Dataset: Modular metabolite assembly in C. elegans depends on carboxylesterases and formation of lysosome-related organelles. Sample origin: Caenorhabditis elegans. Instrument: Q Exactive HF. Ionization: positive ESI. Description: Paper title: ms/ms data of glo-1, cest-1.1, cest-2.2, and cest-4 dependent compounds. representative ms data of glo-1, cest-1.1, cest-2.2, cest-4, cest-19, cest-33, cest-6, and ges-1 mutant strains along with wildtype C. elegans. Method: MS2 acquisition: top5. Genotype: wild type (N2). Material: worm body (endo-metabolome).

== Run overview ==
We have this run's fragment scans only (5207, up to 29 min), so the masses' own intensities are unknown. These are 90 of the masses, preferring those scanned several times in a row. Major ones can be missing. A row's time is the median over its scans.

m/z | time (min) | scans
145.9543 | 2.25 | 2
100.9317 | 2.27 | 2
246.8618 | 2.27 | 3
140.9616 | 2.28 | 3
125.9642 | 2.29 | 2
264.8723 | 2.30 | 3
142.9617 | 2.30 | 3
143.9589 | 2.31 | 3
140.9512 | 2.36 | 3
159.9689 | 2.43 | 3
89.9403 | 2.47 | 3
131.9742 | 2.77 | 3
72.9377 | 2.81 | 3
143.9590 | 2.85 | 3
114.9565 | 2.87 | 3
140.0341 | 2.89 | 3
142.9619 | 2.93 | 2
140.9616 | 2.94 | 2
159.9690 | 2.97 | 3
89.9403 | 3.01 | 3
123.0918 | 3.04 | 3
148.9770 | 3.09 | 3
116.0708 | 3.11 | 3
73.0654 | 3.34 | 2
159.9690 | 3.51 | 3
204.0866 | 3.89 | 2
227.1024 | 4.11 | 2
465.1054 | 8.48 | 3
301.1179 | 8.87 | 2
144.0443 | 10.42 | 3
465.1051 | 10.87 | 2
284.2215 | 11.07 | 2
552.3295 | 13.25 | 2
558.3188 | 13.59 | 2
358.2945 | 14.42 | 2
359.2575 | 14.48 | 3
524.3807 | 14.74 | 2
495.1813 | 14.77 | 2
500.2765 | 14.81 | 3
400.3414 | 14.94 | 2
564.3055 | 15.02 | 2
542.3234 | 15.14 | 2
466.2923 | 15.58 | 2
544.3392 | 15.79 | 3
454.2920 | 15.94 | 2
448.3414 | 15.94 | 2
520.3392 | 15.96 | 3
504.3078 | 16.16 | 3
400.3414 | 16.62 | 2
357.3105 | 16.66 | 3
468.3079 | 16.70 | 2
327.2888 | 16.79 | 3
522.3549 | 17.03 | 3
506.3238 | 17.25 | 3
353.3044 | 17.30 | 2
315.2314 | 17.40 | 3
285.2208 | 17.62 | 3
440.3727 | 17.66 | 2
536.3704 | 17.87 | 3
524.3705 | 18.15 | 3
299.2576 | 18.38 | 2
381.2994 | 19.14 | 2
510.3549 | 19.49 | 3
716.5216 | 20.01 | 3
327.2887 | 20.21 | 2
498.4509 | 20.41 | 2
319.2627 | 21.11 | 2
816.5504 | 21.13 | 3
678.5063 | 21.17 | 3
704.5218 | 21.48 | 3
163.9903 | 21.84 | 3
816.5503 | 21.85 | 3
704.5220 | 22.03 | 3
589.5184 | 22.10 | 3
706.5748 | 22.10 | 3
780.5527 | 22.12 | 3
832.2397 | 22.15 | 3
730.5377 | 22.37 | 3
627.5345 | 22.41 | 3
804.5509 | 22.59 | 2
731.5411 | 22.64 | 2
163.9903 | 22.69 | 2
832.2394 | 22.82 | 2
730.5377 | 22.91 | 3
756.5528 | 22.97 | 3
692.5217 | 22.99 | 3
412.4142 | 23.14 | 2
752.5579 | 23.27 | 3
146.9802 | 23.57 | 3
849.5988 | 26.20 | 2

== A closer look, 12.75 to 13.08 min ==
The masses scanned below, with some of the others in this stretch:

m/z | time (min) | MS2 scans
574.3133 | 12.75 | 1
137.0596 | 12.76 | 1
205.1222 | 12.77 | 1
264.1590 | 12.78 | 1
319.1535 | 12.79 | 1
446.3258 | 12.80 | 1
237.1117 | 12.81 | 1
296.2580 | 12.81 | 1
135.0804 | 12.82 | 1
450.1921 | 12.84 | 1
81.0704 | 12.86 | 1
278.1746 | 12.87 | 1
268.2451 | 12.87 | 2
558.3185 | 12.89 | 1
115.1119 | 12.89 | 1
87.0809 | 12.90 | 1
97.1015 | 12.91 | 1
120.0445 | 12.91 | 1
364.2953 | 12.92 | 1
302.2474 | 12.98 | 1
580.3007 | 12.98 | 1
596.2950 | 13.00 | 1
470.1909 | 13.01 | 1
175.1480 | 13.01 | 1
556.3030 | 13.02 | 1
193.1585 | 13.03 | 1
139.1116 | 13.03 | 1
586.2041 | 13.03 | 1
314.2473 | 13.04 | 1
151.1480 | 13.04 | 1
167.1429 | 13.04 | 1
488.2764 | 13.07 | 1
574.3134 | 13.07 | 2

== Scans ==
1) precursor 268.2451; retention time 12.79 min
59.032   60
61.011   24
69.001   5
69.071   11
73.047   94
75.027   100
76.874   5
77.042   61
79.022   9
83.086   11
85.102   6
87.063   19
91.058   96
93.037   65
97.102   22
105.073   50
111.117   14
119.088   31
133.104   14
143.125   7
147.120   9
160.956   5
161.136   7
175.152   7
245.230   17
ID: Not annotated.

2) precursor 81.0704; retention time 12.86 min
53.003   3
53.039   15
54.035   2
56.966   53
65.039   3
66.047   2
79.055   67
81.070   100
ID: Neutral losses: C2H4 to 53.039. Fragments with one fitting formula: 79.055 C6H7+.

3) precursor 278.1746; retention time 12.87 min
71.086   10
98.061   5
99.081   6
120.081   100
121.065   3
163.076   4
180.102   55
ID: [M+H]+ of C16H23NO3; a weak lead is Phe-C7:0, CCCCCCC(=O)NC(Cc1ccccc1)C(=O)O or something close to it. (p = 0.65). Likely class: Carboxylic acids and derivatives.
Fragment ions: 71.086: C5H11+ | 98.061: C5H8NO+ | 99.081: C6H11O+ | 120.081: C8H10N+ | 180.102: C10H14NO2+ loss of C6H10O

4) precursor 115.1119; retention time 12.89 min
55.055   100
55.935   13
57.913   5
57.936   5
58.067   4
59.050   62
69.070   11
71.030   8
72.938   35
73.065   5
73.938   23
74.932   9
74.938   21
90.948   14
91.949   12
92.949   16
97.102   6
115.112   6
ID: C7H15O+; most likely C7H14O as [M+H]+. No structure assigned. (p = 0.85).
Fragment ions: 55.055: C4H7+ loss of C3H8O | 59.050: C3H7O+ loss of C4H8 | 69.070: C5H9+ loss of C2H6O | 73.065: C4H9O+ loss of C3H6 | 97.102: C7H13+ loss of H2O | 115.112: precursor
Ranked candidates for C7H14O [M+H]+: 5-Methyl-2-hexanone, CC(=O)CCC(C)C (0.20) | Heptanal, CCCCCCC=O (0.09) | 4-methyl-2-hexanone, CCC(C)CC(C)=O (0.06) | 3-Heptanone, CCCCC(=O)CC (0.05) | 5-Methylhexan-3-one, CCC(=O)CC(C)C (0.03) | none of these (0.57)

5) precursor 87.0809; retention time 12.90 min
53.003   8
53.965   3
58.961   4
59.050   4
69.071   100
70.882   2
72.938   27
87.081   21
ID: Neutral losses: H2O to 69.071. Fragments with one fitting formula: 69.071 C5H9+.

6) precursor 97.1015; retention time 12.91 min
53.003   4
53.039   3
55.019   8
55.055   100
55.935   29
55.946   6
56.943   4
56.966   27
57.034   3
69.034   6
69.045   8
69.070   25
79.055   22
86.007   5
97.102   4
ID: Neutral losses: C2H4 to 69.070, C3H6 to 55.055. Fragments with one fitting formula: 69.070 C5H9+.

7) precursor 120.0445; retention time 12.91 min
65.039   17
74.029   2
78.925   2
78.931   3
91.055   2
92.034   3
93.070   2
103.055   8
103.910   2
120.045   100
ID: The ion is C7H6NO+.

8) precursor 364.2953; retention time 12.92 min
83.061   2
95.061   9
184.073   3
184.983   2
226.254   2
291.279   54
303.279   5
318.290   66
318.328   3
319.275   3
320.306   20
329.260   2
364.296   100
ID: The ion is C21H38N3O2+. (p = 0.96).
Fragment ions: 95.061: C5H7N2+ | 318.290: C20H36N3+ loss of CH2O2 | 319.275: C20H35N2O+ loss of CH3NO | 364.296: precursor
Ranked candidates for C21H37N3O2 [M+H]+: CCCCCCCCCCCCCCC1NC(C(=O)O)Cc2[nH]cnc21 (in silico) (0.14) | none of these (0.86)

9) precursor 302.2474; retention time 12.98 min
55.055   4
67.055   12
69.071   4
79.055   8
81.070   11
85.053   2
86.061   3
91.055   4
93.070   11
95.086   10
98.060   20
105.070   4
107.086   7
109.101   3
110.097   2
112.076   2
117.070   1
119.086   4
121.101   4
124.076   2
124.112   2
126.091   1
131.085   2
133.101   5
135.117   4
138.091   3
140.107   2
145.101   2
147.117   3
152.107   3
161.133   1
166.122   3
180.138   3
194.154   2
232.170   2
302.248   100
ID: The ion is C20H32NO+. (p = 0.98).
Fragment ions: 55.055: C4H7+ | 67.055: C5H7+ | 69.071: C5H9+ | 79.055: C6H7+ | 81.070: C6H9+ | 86.061: C4H8NO+ | 91.055: C7H7+ | 93.070: C7H9+ | 95.086: C7H11+ | 98.060: C5H8NO+ | 105.070: C8H9+ | 107.086: C8H11+ | 109.101: C8H13+ | 110.097: C7H12N+ | 112.076: C6H10NO+ | 117.070: C9H9+ | 119.086: C9H11+ | 121.101: C9H13+ | 124.076: C7H10NO+ | 124.112: C8H14N+ | 126.091: C7H12NO+ | 131.085: C10H11+ | 133.101: C10H13+ | 135.117: C10H15+ | 138.091: C8H12NO+ | 140.107: C8H14NO+ | 145.101: C11H13+ | 147.117: C11H15+ | 152.107: C9H14NO+ | 161.133: C12H17+ | 166.122: C10H16NO+ | 180.138: C11H18NO+ | 194.154: C12H20NO+ | 232.170: C15H22NO+ loss of C5H10 | 302.248: precursor

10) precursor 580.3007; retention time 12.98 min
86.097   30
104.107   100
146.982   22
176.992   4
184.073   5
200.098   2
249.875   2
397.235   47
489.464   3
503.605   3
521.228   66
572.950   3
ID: C28H48NNaO8P+; most likely C28H48NO8P as [M+Na]+. No structure assigned. (p = 0.87). Likely class: Glycerophospholipids.
Fragment ions: 86.097: C5H12N+ | 104.107: C5H14NO+ | 146.982: C2H5NaO4P+ | 176.992: C3H7NaO5P+ | 521.228: C25H39NaO8P+ loss of C3H9N

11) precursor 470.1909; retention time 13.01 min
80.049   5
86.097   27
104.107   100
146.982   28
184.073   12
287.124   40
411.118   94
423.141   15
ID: Neutral losses: C3H9N to 411.118. Fragments with one fitting formula: 104.107 C5H14NO+, 86.097 C5H12N+, 80.049 C5H6N+. Possible markers: 104.107 (choline).

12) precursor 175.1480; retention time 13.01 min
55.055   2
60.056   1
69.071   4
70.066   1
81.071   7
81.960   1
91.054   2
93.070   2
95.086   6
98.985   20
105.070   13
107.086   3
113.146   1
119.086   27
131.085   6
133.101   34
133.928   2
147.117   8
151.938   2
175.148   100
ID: The ion is C13H19+. (p = 0.98).
Fragment ions: 55.055: C4H7+ | 69.071: C5H9+ | 81.071: C6H9+ loss of C7H10 | 91.054: C7H7+ loss of C6H12 | 93.070: C7H9+ loss of C6H10 | 95.086: C7H11+ loss of C6H8 | 105.070: C8H9+ loss of C5H10 | 107.086: C8H11+ loss of C5H8 | 119.086: C9H11+ loss of C4H8 | 131.085: C10H11+ loss of C3H8 | 133.101: C10H13+ loss of C3H6 | 147.117: C11H15+ loss of C2H4 | 175.148: precursor

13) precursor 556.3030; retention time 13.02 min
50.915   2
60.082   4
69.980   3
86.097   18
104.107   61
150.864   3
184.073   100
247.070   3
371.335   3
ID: C28H47NO8P+; most likely C28H46NO8P as [M+H]+. No structure assigned. (p = 0.73).
Fragment ions: 86.097: C5H12N+ | 104.107: C5H14NO+ | 184.073: C5H15NO4P+

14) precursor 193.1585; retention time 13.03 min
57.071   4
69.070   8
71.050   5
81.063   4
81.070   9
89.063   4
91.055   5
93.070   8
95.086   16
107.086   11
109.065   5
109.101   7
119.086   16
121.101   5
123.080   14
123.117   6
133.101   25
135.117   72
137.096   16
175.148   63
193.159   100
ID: The ion is C13H21O+. (p = 1.00).
Fragment ions: 57.071: C4H9+ | 69.070: C5H9+ | 71.050: C4H7O+ | 81.070: C6H9+ | 91.055: C7H7+ | 93.070: C7H9+ | 95.086: C7H11+ loss of C6H10O | 107.086: C8H11+ loss of C5H10O | 109.065: C7H9O+ loss of C6H12 | 109.101: C8H13+ loss of C5H8O | 119.086: C9H11+ loss of C4H10O | 121.101: C9H13+ loss of C4H8O | 123.080: C8H11O+ loss of C5H10 | 123.117: C9H15+ loss of C4H6O | 133.101: C10H13+ loss of C3H8O | 135.117: C10H15+ loss of C3H6O | 137.096: C9H13O+ loss of C4H8 | 175.148: C13H19+ loss of H2O | 193.159: precursor
Ranked candidates: Ionone, CC(=O)C=CC1C(C)=CCCC1(C)C as [M+H]+ (0.08) | 4-(6,6-dimethyl-2-bicyclo[3.1.1]hept-2-enyl)butan-2-one, CC(=O)CCC1=CCC2CC1C2(C)C as [M+H]+ (0.03) | C=C1CCC(O)C(C)(C)C1CCC(C)=O as [M+H-H2O]+ (0.03) | none of these (0.86)

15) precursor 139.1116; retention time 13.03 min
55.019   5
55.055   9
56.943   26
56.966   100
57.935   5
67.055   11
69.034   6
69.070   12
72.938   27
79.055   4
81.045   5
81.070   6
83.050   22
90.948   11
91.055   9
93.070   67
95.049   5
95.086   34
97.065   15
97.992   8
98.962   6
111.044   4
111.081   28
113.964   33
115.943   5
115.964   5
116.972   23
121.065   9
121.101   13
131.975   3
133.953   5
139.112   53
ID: The ion is C9H15O+.

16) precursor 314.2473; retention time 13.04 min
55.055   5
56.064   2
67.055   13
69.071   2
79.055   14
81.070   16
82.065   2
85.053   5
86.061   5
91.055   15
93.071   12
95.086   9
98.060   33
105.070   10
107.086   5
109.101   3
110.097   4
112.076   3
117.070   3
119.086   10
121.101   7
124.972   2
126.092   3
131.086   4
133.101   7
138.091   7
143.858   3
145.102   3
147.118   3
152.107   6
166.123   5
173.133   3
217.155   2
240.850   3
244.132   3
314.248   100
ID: The ion is C21H32NO+. (p = 0.91).
Fragment ions: 55.055: C4H7+ | 67.055: C5H7+ | 69.071: C5H9+ | 79.055: C6H7+ | 81.070: C6H9+ | 82.065: C5H8N+ | 86.061: C4H8NO+ | 91.055: C7H7+ | 93.071: C7H9+ | 95.086: C7H11+ | 98.060: C5H8NO+ | 105.070: C8H9+ | 107.086: C8H11+ | 109.101: C8H13+ | 110.097: C7H12N+ | 112.076: C6H10NO+ | 117.070: C9H9+ | 119.086: C9H11+ | 121.101: C9H13+ | 126.092: C7H12NO+ | 131.086: C10H11+ | 133.101: C10H13+ | 138.091: C8H12NO+ | 145.102: C11H13+ | 147.118: C11H15+ | 152.107: C9H14NO+ | 166.123: C10H16NO+ | 173.133: C13H17+ | 314.248: precursor

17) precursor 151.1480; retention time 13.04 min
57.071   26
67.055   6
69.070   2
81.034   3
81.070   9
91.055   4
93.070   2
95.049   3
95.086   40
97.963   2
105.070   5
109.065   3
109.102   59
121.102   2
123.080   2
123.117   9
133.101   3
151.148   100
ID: The ion is C11H19+. (p = 1.00).
Fragment ions: 57.071: C4H9+ loss of C7H10 | 67.055: C5H7+ loss of C6H12 | 81.070: C6H9+ loss of C5H10 | 95.086: C7H11+ loss of C4H8 | 109.102: C8H13+ loss of C3H6 | 123.117: C9H15+ loss of C2H4 | 151.148: precursor

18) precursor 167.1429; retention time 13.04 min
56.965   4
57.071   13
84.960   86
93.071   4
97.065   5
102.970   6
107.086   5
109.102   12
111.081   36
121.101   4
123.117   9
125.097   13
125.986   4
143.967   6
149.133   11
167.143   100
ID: C11H19O+; most likely C11H18O as [M+H]+. No structure assigned. (p = 0.97).
Fragment ions: 57.071: C4H9+ | 93.071: C7H9+ loss of C4H10O | 97.065: C6H9O+ loss of C5H10 | 107.086: C8H11+ loss of C3H8O | 109.102: C8H13+ loss of C3H6O | 111.081: C7H11O+ loss of C4H8 | 121.101: C9H13+ loss of C2H6O | 123.117: C9H15+ loss of C2H4O | 125.097: C8H13O+ loss of C3H6 | 149.133: C11H17+ loss of H2O | 167.143: precursor

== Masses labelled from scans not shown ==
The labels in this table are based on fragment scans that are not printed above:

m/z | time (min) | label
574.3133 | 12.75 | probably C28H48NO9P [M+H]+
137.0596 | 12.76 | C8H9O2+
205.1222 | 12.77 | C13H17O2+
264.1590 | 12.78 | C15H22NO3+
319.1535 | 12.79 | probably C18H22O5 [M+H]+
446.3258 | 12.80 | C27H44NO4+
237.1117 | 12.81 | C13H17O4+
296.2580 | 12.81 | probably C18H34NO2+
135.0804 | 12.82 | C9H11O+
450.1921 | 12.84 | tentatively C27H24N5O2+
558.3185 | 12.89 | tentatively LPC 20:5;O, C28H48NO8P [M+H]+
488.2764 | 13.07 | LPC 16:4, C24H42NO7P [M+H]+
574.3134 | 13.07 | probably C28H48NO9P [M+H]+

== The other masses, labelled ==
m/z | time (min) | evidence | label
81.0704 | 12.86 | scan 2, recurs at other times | unknown (perhaps background, or a peak's tail)
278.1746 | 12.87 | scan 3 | tentatively Phe-C7:0 or an isomer, C16H23NO3 [M+H]+
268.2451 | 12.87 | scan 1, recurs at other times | unknown (perhaps background, or a peak's tail)
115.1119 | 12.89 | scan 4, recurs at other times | probably C7H14O [M+H]+ (perhaps background, or a peak's tail)
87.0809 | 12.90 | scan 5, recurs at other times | unknown (perhaps background, or a peak's tail)
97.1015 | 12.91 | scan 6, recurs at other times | unknown (perhaps background, or a peak's tail)
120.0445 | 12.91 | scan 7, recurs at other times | probably C7H6NO+ (perhaps background, or a peak's tail)
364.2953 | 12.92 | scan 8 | C21H38N3O2+
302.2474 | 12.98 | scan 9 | C20H32NO+
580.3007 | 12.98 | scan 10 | probably C28H48NO8P [M+Na]+
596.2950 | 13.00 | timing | probably [M+Na]+ of the molecule that gives 574.3134 (C28H48NO9P)
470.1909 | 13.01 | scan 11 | unknown
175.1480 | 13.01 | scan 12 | C13H19+
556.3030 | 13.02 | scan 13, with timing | probably [M+H-H2O]+ of the molecule that gives 574.3134 (C28H48NO9P)
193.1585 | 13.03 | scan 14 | C13H21O+
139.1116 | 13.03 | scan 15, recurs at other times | probably C9H15O+ (perhaps background, or a peak's tail)
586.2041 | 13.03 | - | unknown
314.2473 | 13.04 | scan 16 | C21H32NO+
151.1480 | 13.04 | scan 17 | C11H19+
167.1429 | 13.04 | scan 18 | probably C11H18O [M+H]+

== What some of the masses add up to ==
- At 13.07 min, 3 masses probably come from one molecule, C28H48NO9P: 574.3134 [M+H]+, 596.2950 [M+Na]+ and 556.3030 [M+H-H2O]+.